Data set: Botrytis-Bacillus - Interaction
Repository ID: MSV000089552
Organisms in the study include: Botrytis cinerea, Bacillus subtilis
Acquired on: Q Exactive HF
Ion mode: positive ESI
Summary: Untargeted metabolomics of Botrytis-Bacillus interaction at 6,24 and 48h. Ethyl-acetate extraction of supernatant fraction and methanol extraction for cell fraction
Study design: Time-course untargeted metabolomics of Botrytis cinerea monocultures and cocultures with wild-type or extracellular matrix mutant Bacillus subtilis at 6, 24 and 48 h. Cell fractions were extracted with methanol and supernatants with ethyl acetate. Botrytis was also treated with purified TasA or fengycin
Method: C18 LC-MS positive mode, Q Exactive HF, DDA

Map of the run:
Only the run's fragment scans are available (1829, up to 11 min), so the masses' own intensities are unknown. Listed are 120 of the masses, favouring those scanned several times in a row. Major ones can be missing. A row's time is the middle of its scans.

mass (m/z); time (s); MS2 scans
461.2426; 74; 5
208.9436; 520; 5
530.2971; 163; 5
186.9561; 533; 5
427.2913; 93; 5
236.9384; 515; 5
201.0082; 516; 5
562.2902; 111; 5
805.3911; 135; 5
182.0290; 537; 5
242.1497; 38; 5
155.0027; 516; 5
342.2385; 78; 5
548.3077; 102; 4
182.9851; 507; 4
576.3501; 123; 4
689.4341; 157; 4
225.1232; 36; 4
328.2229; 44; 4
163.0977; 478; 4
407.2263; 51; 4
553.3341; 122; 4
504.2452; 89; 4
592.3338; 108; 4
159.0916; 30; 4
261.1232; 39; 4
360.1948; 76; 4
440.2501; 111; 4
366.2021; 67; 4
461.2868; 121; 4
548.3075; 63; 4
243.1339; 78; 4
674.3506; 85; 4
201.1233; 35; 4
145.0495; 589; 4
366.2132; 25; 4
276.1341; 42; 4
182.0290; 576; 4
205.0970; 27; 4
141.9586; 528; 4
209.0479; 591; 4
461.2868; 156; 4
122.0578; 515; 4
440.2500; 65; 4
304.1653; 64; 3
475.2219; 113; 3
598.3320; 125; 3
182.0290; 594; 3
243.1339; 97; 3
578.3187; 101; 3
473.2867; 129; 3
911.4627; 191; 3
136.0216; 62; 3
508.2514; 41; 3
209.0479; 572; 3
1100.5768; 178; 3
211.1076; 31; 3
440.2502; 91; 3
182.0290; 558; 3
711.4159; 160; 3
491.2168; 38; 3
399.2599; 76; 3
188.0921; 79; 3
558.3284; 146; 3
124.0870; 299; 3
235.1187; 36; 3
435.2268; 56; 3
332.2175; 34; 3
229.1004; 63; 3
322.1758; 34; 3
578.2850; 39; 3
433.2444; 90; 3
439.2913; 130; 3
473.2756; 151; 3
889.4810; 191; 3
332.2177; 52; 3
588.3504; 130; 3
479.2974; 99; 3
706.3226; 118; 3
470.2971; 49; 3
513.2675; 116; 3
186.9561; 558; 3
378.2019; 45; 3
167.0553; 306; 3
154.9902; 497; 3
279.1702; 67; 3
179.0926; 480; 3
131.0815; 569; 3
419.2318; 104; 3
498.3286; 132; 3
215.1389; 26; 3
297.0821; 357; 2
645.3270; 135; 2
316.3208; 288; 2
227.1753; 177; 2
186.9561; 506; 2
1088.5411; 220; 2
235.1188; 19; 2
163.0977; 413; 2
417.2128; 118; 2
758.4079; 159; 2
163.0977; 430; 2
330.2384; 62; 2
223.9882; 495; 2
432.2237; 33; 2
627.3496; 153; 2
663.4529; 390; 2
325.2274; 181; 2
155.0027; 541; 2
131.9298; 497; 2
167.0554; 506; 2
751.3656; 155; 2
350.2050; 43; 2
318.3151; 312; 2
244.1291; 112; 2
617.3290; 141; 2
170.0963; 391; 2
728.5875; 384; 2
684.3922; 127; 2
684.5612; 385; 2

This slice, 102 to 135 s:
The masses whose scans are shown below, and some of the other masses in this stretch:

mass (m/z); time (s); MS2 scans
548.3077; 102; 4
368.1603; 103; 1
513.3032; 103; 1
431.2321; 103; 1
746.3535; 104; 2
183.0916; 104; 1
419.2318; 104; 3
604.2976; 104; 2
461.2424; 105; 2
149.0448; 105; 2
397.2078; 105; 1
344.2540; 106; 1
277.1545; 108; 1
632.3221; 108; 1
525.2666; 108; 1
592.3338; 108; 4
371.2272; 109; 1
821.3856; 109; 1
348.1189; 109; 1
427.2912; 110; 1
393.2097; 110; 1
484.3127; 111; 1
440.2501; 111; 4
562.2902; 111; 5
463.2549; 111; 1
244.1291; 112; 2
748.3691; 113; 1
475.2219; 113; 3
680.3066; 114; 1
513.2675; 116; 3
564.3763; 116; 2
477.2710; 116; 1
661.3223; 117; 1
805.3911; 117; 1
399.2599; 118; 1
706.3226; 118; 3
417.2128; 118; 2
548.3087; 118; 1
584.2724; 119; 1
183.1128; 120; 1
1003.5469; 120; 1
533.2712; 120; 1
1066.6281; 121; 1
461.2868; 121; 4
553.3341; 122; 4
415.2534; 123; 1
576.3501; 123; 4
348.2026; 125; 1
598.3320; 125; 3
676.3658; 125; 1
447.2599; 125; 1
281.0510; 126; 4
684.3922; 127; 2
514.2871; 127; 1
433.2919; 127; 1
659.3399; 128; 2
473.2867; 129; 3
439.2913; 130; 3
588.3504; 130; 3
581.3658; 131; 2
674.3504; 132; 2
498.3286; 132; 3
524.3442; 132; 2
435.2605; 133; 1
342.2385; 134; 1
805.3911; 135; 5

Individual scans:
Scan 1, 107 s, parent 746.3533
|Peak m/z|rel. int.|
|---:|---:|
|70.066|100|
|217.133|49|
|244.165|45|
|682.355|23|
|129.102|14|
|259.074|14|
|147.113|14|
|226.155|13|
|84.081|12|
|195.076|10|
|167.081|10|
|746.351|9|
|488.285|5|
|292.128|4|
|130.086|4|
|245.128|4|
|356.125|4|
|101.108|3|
Likely formula C35H51N7O9S ([M+H]+, ion C35H52N7O9S+).
Peak assignments:
  746.351 = C35H52N7O9S+ precursor
  682.355 = C34H48N7O8+
  259.074 = C10H15N2O4S+
  244.165 = C11H22N3O3+
  226.155 = C11H20N3O2+
  217.133 = C13H17N2O+
  195.076 = C9H11N2O3+
  167.081 = C8H11N2O2+
  147.113 = C6H15N2O2+
  130.086 = C6H12NO2+
  129.102 = C6H13N2O+
  84.081 = C5H10N+
  70.066 = C4H8N+

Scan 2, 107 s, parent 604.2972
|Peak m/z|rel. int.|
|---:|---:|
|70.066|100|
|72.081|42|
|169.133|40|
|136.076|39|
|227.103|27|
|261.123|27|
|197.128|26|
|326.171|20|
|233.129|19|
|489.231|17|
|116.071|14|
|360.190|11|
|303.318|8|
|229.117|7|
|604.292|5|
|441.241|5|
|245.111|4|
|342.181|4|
[M+H]+ of C29H41N5O9; probably beta-casochemotide-1, CC(C)C(NC(=O)C1CCCN1C(=O)C(N)Cc1ccc(O)cc1)C(=O)NC(CCC(=O)O)C(=O)N1CCCC1C(=O)O or a near isomer. Likely class: Polypeptides.
Peak assignments:
  604.292 = C29H42N5O9+ precursor
  360.190 = C16H28N2O7+•
  342.181 = C19H24N3O3+
  326.171 = C15H24N3O5+
  261.123 = C14H17N2O3+
  233.129 = C13H17N2O2+
  227.103 = C10H15N2O4+
  197.128 = C10H17N2O2+
  169.133 = C9H17N2O+
  136.076 = C8H10NO+
  116.071 = C5H10NO2+
  72.081 = C4H10N+
  70.066 = C4H8N+

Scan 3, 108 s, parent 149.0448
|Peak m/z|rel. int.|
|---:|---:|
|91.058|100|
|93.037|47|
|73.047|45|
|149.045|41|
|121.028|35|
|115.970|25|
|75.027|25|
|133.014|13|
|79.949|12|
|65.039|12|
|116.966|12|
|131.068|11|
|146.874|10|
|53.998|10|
Not annotated.

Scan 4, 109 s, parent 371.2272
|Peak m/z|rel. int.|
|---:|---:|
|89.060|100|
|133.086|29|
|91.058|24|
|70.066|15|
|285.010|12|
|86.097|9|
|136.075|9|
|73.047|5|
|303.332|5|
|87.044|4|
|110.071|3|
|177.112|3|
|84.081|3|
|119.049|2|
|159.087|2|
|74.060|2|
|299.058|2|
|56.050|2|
By mass alone: 133.086 C6H13O3+, 89.060 C4H9O2+, 86.097 C5H12N+. Possible markers: 133.086 (polyethylene glycol unit), 89.060 (polyethylene glycol unit).

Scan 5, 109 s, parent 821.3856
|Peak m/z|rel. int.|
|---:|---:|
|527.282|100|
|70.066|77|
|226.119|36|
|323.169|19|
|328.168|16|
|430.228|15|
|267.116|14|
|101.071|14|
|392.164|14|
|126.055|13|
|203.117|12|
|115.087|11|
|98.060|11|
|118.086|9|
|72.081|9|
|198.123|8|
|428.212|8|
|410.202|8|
Best ion formula, uncertain: C37H57N8O11S+.
Peak assignments:
  226.119 = C10H16N3O3+
  203.117 = C10H13N5+•
  198.123 = C9H16N3O2+
  126.055 = C6H8NO2+
  118.086 = C5H12NO2+
  115.087 = C5H11N2O+
  101.071 = C4H9N2O+
  98.060 = C5H8NO+
  72.081 = C4H10N+
  70.066 = C4H8N+

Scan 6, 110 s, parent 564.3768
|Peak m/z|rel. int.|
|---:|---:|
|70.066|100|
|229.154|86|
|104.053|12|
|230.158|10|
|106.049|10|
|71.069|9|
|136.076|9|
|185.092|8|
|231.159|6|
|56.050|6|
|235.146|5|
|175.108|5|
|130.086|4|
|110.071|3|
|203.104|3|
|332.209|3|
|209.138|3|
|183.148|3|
By mass alone: 136.076 C8H10NO+, 70.066 C4H8N+. Possible markers: 70.066 (proline immonium).

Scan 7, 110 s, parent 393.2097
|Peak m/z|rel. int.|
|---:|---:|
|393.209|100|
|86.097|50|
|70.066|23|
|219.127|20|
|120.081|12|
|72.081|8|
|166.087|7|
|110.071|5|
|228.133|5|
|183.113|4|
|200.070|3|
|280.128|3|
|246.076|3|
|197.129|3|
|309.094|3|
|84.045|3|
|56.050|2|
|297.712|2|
By mass alone: 166.087 C9H12NO2+, 120.081 C8H10N+, 110.071 C5H8N3+, 86.097 C5H12N+, 72.081 C4H10N+, 70.066 C4H8N+. Possible markers: 120.081 (phenylalanine immonium), 86.097 (leucine or isoleucine immonium), 70.066 (proline immonium).

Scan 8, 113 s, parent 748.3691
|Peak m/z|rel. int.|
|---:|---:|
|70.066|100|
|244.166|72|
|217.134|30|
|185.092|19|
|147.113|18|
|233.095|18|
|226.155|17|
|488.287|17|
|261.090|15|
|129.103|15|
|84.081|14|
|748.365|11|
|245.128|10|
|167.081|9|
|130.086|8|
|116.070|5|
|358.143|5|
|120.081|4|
[M+H]+ of C35H53N7O9S; probably CSCCC(NC(=O)C(N)CCC(=O)O)C(=O)N1CCCC1C(=O)NC(Cc1ccccc1)C(=O)N1CCCC1C(=O)NC(CCCCN)C(=O)O or a near isomer. Likely class: Polypeptides.
Peak assignments:
  748.365 = C35H54N7O9S+ precursor
  261.090 = C10H17N2O4S+
  245.128 = C14H17N2O2+
  244.166 = C11H22N3O3+
  226.155 = C11H20N3O2+
  217.134 = C13H17N2O+
  185.092 = C8H13N2O3+
  167.081 = C8H11N2O2+
  147.113 = C6H15N2O2+
  130.086 = C6H12NO2+
  129.103 = C6H13N2O+
  120.081 = C8H10N+
  116.070 = C5H10NO2+
  84.081 = C5H10N+
  70.066 = C4H8N+

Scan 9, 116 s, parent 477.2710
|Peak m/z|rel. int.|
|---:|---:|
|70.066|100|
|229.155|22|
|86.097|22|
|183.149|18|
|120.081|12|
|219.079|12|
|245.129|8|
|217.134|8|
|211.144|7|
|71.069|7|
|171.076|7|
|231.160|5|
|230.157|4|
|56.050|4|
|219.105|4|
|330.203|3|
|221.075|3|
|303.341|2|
Best ion formula, uncertain: C24H37N4O6+. This ion alone may not settle the call.
Peak assignments:
  245.129 = C14H17N2O2+
  229.155 = C11H21N2O3+
  219.079 = C14H9N3+•
  217.134 = C13H17N2O+
  211.144 = C11H19N2O2+
  183.149 = C10H19N2O+
  171.076 = C7H11N2O3+
  120.081 = C8H10N+
  86.097 = C5H12N+
  70.066 = C4H8N+

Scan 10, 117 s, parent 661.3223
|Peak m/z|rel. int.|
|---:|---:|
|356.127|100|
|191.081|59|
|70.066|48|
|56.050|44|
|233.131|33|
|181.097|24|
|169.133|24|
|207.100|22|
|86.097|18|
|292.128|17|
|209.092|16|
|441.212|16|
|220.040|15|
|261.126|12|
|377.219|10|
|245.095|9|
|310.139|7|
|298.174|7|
By mass alone: 169.133 C9H17N2O+, 86.097 C5H12N+. Possible markers: 86.097 (leucine or isoleucine immonium).

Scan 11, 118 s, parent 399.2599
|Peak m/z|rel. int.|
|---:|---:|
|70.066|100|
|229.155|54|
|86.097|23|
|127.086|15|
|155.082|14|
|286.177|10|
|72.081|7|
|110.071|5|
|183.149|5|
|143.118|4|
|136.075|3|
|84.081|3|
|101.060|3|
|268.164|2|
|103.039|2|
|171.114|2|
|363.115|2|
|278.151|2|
Tentatively CCC(C)C(NC(=O)C1CCCN1C(=O)C(NC(=O)C(C)N)C(C)C)C(=O)O or a related isomer (C19H34N4O5, [M+H]+).
Structure candidates for C19H34N4O5 [M+H]+, most likely first:
  0.19 CCC(C)C(NC(=O)C1CCCN1C(=O)C(NC(=O)C(C)N)C(C)C)C(=O)O
  0.03 CC(C)CC(NC(=O)C1CCCN1C(=O)C(NC(=O)C(C)N)C(C)C)C(=O)O (in silico)
  0.78 something else
Peak assignments:
  286.177 = C13H24N3O4+
  229.155 = C11H21N2O3+
  183.149 = C10H19N2O+
  155.082 = C7H11N2O2+
  127.086 = C6H11N2O+
  110.071 = C5H8N3+
  86.097 = C5H12N+
  72.081 = C4H10N+
  70.066 = C4H8N+

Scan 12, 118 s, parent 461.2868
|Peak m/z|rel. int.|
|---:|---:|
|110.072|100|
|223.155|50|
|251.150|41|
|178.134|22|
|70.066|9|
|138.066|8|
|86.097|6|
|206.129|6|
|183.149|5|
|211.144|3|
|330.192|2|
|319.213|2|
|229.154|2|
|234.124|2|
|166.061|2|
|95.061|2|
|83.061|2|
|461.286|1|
Tentative formulas, best first: C23H37N6O4+ 0.18. By mass alone: 138.066 C6H8N3O+, 110.072 C5H8N3+, 86.097 C5H12N+, 70.066 C4H8N+. Possible markers: 110.072 (histidine immonium).

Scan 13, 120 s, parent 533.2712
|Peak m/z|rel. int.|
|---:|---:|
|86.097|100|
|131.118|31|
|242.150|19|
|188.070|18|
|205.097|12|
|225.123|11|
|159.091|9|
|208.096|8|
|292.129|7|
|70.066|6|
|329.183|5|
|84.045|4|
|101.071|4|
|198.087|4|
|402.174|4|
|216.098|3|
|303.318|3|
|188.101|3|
Likely formula C25H36N6O7 ([M+H]+, ion C25H37N6O7+). Likely class: Polypeptides.
Structure candidates for C25H36N6O7 [M+H]+, most likely first:
  0.13 CC(C)CC(N)C(=O)NC(CCC(N)=O)C(=O)NC(CO)C(=O)NC(Cc1c[nH]c2ccccc12)C(=O)O (in silico)
  0.87 something else
Peak assignments:
  329.183 = C14H25N4O5+
  292.129 = C14H18N3O4+
  242.150 = C11H20N3O3+
  225.123 = C11H17N2O3+
  208.096 = C11H14NO3+
  205.097 = C11H13N2O2+
  188.070 = C11H10NO2+
  159.091 = C10H11N2+
  131.118 = C6H15N2O+
  86.097 = C5H12N+
  70.066 = C4H8N+

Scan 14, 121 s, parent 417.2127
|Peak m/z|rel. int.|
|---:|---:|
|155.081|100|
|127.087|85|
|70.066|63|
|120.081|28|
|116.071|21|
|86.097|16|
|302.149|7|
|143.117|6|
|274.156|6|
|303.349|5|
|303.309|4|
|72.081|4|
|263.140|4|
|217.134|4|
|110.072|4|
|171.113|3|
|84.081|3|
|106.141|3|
Likely formula C21H28N4O5 ([M+H]+, ion C21H29N4O5+). Likely class: Polypeptides.
Structure candidates for C21H28N4O5 [M+H]+, most likely first:
  0.21 NCC(=O)N1CCCC1C(=O)NC(Cc1ccccc1)C(=O)N1CCCC1C(=O)O (in silico)
  0.79 something else
Peak assignments:
  274.156 = C15H20N3O2+
  155.081 = C7H11N2O2+
  143.117 = C7H15N2O+
  127.087 = C6H11N2O+
  120.081 = C8H10N+
  116.071 = C5H10NO2+
  86.097 = C5H12N+
  72.081 = C4H10N+
  70.066 = C4H8N+

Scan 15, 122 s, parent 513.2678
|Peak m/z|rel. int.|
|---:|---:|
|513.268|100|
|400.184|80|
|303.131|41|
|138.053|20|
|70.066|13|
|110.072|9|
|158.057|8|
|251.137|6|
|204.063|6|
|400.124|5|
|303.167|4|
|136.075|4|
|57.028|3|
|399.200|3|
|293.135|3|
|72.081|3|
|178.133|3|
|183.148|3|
Likely formula C25H38N4O6 ([M+Na]+, ion C25H38N4NaO6+). Likely class: Carboxylic acids and derivatives.
Structure candidates for C25H38N4O6 [M+Na]+, most likely first:
  0.20 tyrosyl-l-valyl-l-prolyl-l-leucine, CC(C)CC(NC(=O)C1CCCN1C(=O)C(NC(=O)C(N)Cc1ccc(O)cc1)C(C)C)C(=O)O
  0.03 CCC(C)C(NC(=O)C1CCCN1C(=O)C(NC(=O)C(N)Cc1ccc(O)cc1)C(C)C)C(=O)O (in silico)
  0.77 something else
Peak assignments:
  513.268 = C25H38N4NaO6+ precursor
  400.184 = C19H27N3NaO5+
  399.200 = C19H28N4NaO4+
  303.167 = C12H23N4O5+
  251.137 = C11H20N2NaO3+
  204.063 = C9H11NNaO3+
  158.057 = C8H9NNaO+
  138.053 = C5H9NNaO2+
  136.075 = C8H10NO+
  110.072 = C5H8N3+
  70.066 = C4H8N+

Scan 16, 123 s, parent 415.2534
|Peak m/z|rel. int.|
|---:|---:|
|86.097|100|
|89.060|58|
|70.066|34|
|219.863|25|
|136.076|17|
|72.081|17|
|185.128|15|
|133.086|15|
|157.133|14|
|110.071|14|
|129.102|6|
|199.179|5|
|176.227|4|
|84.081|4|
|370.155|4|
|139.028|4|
Best ion formula, uncertain: C19H35N4O6+.
Peak assignments:
  185.128 = C9H17N2O2+
  157.133 = C8H17N2O+
  136.076 = C8H10NO+
  133.086 = C6H13O3+
  129.102 = C6H13N2O+
  110.071 = C5H8N3+
  89.060 = C4H9O2+
  86.097 = C5H12N+
  84.081 = C5H10N+
  72.081 = C4H10N+
  70.066 = C4H8N+

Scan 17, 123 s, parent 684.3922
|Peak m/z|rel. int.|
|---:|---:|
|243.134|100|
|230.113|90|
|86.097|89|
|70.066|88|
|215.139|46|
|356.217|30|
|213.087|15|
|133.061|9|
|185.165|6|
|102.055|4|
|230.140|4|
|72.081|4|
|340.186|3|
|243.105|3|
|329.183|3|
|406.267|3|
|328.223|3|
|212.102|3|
The ion is C31H54N7O10+. Likely class: Carboxylic acids and derivatives.
Peak assignments:
  243.134 = C11H19N2O4+
  230.113 = C9H16N3O4+
  215.139 = C10H19N2O3+
  213.087 = C9H13N2O4+
  185.165 = C10H21N2O+
  133.061 = C4H9N2O3+
  102.055 = C4H8NO2+
  86.097 = C5H12N+
  70.066 = C4H8N+

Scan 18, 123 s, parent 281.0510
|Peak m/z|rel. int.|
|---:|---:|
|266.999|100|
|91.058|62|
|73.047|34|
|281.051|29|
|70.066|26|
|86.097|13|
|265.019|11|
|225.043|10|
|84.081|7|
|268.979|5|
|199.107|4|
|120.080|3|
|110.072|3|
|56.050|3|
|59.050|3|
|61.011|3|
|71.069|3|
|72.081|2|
Reads as siloxane background ion.

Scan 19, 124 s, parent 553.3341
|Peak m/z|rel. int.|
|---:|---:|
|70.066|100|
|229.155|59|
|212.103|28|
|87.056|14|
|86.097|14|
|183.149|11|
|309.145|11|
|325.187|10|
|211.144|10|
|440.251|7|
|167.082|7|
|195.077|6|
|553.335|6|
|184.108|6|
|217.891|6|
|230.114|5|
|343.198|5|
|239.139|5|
Likely formula C26H44N6O7 ([M+H]+, ion C26H45N6O7+).
Peak assignments:
  553.335 = C26H45N6O7+ precursor
  440.251 = C20H34N5O6+
  343.198 = C15H27N4O5+
  325.187 = C15H25N4O4+
  309.145 = C15H21N2O5+
  239.139 = C12H19N2O3+
  230.114 = C9H16N3O4+
  229.155 = C11H21N2O3+
  212.103 = C9H14N3O3+
  211.144 = C11H19N2O2+
  195.077 = C9H11N2O3+
  184.108 = C8H14N3O2+
  183.149 = C10H19N2O+
  167.082 = C8H11N2O2+
  87.056 = C3H7N2O+
  86.097 = C5H12N+
  70.066 = C4H8N+

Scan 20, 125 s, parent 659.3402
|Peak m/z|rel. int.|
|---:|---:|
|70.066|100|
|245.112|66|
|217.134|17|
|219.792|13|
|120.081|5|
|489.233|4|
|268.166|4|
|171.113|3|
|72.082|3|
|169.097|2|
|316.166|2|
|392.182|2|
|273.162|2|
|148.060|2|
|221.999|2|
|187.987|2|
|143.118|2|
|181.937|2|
[M+H]+ of C32H46N6O9; probably CC(NC(=O)C(N)C(C)C)C(=O)N1CCCC1C(=O)NC(Cc1ccccc1)C(=O)N1CCCC1C(=O)NC(CCC(=O)O)C(=O)O or a near isomer. Likely class: Carboxylic acids and derivatives.
Peak assignments:
  245.112 = C8H15N5O4+•
  217.134 = C13H17N2O+
  120.081 = C8H10N+
  70.066 = C4H8N+

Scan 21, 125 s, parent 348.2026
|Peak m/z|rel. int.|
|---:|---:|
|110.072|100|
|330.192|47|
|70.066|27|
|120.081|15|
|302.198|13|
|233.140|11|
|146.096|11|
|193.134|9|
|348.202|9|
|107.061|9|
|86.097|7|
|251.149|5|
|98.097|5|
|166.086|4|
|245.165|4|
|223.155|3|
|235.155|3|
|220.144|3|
Ion C17H26N5O3+; neutral C17H25N5O3, RDBE 8; structure open.
Peak assignments:
  348.202 = C17H26N5O3+ precursor
  330.192 = C17H24N5O2+
  302.198 = C16H24N5O+
  233.140 = C12H17N4O+
  193.134 = C11H17N2O+
  166.086 = C9H12NO2+
  146.096 = C10H12N+
  120.081 = C8H10N+
  110.072 = C5H8N3+
  107.061 = C6H7N2+
  98.097 = C6H12N+
  86.097 = C5H12N+
  70.066 = C4H8N+

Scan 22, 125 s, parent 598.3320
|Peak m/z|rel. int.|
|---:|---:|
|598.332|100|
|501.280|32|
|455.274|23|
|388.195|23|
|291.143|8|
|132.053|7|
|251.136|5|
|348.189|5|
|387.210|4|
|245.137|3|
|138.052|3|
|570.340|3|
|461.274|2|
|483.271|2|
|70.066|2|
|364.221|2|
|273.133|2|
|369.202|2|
Likely formula C28H45N7O6 ([M+Na]+, ion C28H45N7NaO6+). Likely class: Polypeptides.
Peak assignments:
  598.332 = C28H45N7NaO6+ precursor
  501.280 = C23H38N6NaO5+
  461.274 = C22H38N4NaO5+
  455.274 = C22H36N6NaO3+
  364.221 = C17H31N3NaO4+
  291.143 = C12H20N4NaO3+
  251.136 = C11H20N2NaO3+
  132.053 = C5H7N3Na+
  70.066 = C4H8N+

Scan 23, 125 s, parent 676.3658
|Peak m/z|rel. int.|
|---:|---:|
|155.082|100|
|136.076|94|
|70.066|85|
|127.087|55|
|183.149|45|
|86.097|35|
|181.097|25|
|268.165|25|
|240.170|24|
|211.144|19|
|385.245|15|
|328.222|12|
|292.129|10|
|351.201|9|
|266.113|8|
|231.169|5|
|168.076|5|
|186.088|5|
Likely formula C32H49N7O9 ([M+H]+, ion C32H50N7O9+). Likely class: Carboxylic acids and derivatives.
Peak assignments:
  351.201 = C16H31O8+
  328.222 = C14H28N6O3+•
  292.129 = C14H18N3O4+
  268.165 = C13H22N3O3+
  240.170 = C12H22N3O2+
  211.144 = C11H19N2O2+
  186.088 = C7H12N3O3+
  183.149 = C10H19N2O+
  181.097 = C9H13N2O2+
  168.076 = C7H10N3O2+
  155.082 = C7H11N2O2+
  136.076 = C8H10NO+
  127.087 = C6H11N2O+
  86.097 = C5H12N+
  70.066 = C4H8N+

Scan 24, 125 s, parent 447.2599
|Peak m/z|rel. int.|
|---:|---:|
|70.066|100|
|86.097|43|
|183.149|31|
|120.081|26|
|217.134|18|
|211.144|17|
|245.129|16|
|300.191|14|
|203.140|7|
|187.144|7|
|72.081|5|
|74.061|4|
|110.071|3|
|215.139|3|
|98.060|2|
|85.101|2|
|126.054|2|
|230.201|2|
Likely formula C23H34N4O5 ([M+H]+, ion C23H35N4O5+). Likely class: Polypeptides.
Structure candidates for C23H34N4O5 [M+H]+, most likely first:
  0.15 CC(C)CC(NC(=O)C1CCCN1C(=O)C(N)Cc1ccccc1)C(=O)NC(C)C(=O)O (in silico)
  0.05 CCC(C)C(NC(=O)C1CCCN1C(=O)C(N)Cc1ccccc1)C(=O)NC(C)C(=O)O (in silico)
  0.80 something else
Peak assignments:
  300.191 = C14H26N3O4+
  245.129 = C14H17N2O2+
  217.134 = C13H17N2O+
  211.144 = C11H19N2O2+
  203.140 = C9H19N2O3+
  187.144 = C9H19N2O2+
  183.149 = C10H19N2O+
  120.081 = C8H10N+
  86.097 = C5H12N+
  74.061 = C3H8NO+
  72.081 = C4H10N+
  70.066 = C4H8N+

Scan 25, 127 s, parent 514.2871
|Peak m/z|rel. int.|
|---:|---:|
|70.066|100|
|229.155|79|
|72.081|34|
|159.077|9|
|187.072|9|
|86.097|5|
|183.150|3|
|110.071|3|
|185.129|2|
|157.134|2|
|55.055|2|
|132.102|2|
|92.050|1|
The ion is C23H40N5O8+.
Peak assignments:
  229.155 = C11H21N2O3+
  187.072 = C7H11N2O4+
  159.077 = C6H11N2O3+
  86.097 = C5H12N+
  72.081 = C4H10N+
  70.066 = C4H8N+

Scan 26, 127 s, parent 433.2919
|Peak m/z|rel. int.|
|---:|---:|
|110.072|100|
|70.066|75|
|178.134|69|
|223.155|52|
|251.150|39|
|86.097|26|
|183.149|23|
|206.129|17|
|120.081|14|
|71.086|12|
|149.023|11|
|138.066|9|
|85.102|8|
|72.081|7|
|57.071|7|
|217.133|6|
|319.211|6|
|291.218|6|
Tentative formulas, best first: C22H37N6O3+ 0.20. By mass alone: 149.023 C8H5O3+, 138.066 C6H8N3O+, 120.081 C8H10N+, 110.072 C5H8N3+, 86.097 C5H12N+, 85.102 C6H13+, 72.081 C4H10N+, 71.086 C5H11+, 70.066 C4H8N+. Possible markers: 110.072 (histidine immonium), 86.097 (leucine or isoleucine immonium), 70.066 (proline immonium).

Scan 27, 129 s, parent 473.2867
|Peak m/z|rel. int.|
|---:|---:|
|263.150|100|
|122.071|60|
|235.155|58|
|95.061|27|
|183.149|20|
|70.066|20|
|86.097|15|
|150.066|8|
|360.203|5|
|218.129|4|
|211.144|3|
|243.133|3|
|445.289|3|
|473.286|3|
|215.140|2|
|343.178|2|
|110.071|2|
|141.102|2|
Tentative formulas, best first: C24H37N6O4+ 0.11. By mass alone: 122.071 C6H8N3+, 95.061 C5H7N2+, 86.097 C5H12N+, 70.066 C4H8N+. Possible markers: 86.097 (leucine or isoleucine immonium), 70.066 (proline immonium).

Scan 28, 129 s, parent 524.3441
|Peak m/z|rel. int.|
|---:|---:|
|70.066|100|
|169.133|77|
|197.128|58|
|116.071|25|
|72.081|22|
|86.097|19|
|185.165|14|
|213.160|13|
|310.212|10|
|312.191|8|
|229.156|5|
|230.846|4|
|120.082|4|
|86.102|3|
Tentatively CC(C)CC(NC(=O)C(N)C(C)C)C(=O)N1CCCC1C(=O)NC(C(=O)N1CCCC1C(=O)O)C(C)C or a related isomer (C26H45N5O6, [M+H]+). Likely class: Polypeptides.
Peak assignments:
  229.156 = C11H21N2O3+
  213.160 = C11H21N2O2+
  197.128 = C10H17N2O2+
  185.165 = C10H21N2O+
  169.133 = C9H17N2O+
  116.071 = C5H10NO2+
  86.097 = C5H12N+
  72.081 = C4H10N+
  70.066 = C4H8N+

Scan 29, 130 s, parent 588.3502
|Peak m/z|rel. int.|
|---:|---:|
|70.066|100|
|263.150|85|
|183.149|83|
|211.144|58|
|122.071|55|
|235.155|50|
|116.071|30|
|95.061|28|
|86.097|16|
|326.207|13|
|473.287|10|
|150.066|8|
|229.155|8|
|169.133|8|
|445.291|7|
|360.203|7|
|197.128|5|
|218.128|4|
Likely formula C29H45N7O6 ([M+H]+, ion C29H46N7O6+).
Peak assignments:
  473.287 = C24H37N6O4+
  360.203 = C18H26N5O3+
  326.207 = C16H28N3O4+
  229.155 = C11H21N2O3+
  211.144 = C11H19N2O2+
  197.128 = C10H17N2O2+
  183.149 = C10H19N2O+
  169.133 = C9H17N2O+
  150.066 = C7H8N3O+
  122.071 = C6H8N3+
  116.071 = C5H10NO2+
  95.061 = C5H7N2+
  86.097 = C5H12N+
  70.066 = C4H8N+

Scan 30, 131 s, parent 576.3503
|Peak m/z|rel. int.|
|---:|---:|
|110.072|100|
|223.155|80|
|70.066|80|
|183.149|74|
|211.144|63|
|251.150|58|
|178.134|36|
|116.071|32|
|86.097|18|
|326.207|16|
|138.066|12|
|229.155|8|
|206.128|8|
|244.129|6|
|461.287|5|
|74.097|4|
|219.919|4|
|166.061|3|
Comes out with scan 22, and the two masses fit one molecule, C28H45N7O6, as [M+Na]+ there and [M+H]+ here. The ion is then C28H46N7O6+.
Peak assignments:
  461.287 = C23H37N6O4+
  326.207 = C16H28N3O4+
  244.129 = C10H18N3O4+
  229.155 = C11H21N2O3+
  211.144 = C11H19N2O2+
  206.128 = C11H16N3O+
  183.149 = C10H19N2O+
  178.134 = C10H16N3+
  138.066 = C6H8N3O+
  116.071 = C5H10NO2+
  110.072 = C5H8N3+
  86.097 = C5H12N+
  74.097 = C4H12N+
  70.066 = C4H8N+

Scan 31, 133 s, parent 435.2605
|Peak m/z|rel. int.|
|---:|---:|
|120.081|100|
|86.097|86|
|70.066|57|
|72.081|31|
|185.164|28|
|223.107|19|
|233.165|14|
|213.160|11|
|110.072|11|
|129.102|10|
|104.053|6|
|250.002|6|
Likely formula C22H34N4O5 ([M+H]+, ion C22H35N4O5+). Likely class: Polypeptides.
Structure candidates for C22H34N4O5 [M+H]+, most likely first:
  0.12 CC(C)CC(NC(=O)C(N)C(C)C)C(=O)NC(Cc1ccccc1)C(=O)NCC(=O)O (in silico)
  0.03 CCC(C)C(NC(=O)C(N)C(C)C)C(=O)NC(Cc1ccccc1)C(=O)NCC(=O)O (in silico)
  0.85 something else
Peak assignments:
  233.165 = C14H21N2O+
  223.107 = C11H15N2O3+
  213.160 = C11H21N2O2+
  185.164 = C10H21N2O+
  129.102 = C6H13N2O+
  120.081 = C8H10N+
  110.072 = C5H8N3+
  86.097 = C5H12N+
  72.081 = C4H10N+
  70.066 = C4H8N+

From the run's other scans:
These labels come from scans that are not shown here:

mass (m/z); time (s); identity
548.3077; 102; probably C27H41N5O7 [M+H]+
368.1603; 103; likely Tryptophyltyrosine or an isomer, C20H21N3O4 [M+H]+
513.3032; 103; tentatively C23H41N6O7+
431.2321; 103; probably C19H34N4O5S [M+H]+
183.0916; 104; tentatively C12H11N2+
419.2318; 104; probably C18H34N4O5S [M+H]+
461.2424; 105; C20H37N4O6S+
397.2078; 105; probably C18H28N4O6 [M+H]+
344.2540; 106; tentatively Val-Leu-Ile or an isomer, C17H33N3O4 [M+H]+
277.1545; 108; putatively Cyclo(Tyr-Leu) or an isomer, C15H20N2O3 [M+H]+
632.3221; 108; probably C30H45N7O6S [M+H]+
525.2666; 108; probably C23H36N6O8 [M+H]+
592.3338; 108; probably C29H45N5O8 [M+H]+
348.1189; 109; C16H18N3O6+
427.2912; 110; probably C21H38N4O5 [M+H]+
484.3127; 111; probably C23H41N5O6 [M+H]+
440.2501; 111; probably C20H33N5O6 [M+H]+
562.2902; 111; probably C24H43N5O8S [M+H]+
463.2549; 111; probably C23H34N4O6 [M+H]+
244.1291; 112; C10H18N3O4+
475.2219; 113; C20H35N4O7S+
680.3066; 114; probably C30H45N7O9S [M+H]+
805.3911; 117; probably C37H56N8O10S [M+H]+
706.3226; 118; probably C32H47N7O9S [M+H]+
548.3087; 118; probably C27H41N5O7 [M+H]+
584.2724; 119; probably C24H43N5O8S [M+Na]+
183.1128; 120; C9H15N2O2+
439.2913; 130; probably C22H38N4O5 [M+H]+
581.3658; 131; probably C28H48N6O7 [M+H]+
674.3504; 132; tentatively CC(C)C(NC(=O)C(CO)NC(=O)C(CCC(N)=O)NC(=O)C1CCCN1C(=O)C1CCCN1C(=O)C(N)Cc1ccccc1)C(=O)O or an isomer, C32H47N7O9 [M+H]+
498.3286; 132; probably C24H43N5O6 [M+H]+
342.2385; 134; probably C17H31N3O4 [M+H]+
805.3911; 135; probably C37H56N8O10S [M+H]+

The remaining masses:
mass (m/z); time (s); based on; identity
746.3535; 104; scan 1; probably C35H51N7O9S [M+H]+
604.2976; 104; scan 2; likely beta-casochemotide-1 or an isomer, C29H41N5O9 [M+H]+
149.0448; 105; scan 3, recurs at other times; unlabelled (perhaps background, or a peak's tail)
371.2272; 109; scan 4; unlabelled
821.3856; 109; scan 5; tentatively C37H57N8O11S+
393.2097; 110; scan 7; unlabelled
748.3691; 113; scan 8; likely CSCCC(NC(=O)C(N)CCC(=O)O)C(=O)N1CCCC1C(=O)NC(Cc1ccccc1)C(=O)N1CCCC1C(=O)NC(CCCCN)C(=O)O or an isomer, C35H53N7O9S [M+H]+
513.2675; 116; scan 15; probably C25H38N4O6 [M+Na]+
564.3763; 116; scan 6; unlabelled
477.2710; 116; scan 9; tentatively C24H37N4O6+
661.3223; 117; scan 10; unlabelled
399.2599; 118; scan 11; tentatively CCC(C)C(NC(=O)C1CCCN1C(=O)C(NC(=O)C(C)N)C(C)C)C(=O)O or an isomer, C19H34N4O5 [M+H]+
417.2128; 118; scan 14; probably C21H28N4O5 [M+H]+
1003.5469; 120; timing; probably [2M+Na]+ of the molecule that gives 513.2675 (C25H38N4O6)
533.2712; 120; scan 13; probably C25H36N6O7 [M+H]+
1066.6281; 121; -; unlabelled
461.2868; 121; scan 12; unlabelled
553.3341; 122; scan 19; probably C26H44N6O7 [M+H]+
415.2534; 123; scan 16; tentatively C19H35N4O6+
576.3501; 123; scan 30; probably C28H45N7O6 [M+H]+
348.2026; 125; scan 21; C17H26N5O3+
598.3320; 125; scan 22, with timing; probably [M+Na]+ of the molecule that gives 576.3501 (C28H45N7O6)
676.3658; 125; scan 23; probably C32H49N7O9 [M+H]+
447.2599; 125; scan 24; probably C23H34N4O5 [M+H]+
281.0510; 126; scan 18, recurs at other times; probably a siloxane background ion (perhaps background, or a peak's tail)
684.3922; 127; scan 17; C31H54N7O10+
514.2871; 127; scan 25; C23H40N5O8+
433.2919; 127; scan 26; unlabelled
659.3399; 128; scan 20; likely CC(NC(=O)C(N)C(C)C)C(=O)N1CCCC1C(=O)NC(Cc1ccccc1)C(=O)N1CCCC1C(=O)NC(CCC(=O)O)C(=O)O or an isomer, C32H46N6O9 [M+H]+
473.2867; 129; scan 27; unlabelled
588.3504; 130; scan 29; probably C29H45N7O6 [M+H]+
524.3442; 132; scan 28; tentatively CC(C)CC(NC(=O)C(N)C(C)C)C(=O)N1CCCC1C(=O)NC(C(=O)N1CCCC1C(=O)O)C(C)C or an isomer, C26H45N5O6 [M+H]+
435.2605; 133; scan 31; probably C22H34N4O5 [M+H]+

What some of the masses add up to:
- At 116 s, 2 masses probably come from one molecule, C25H38N4O6: 513.2675 [M+Na]+ and 1003.5469 [2M+Na]+.
- At 123 s, 2 masses probably come from one molecule, C28H45N7O6: 576.3501 [M+H]+ and 598.3320 [M+Na]+.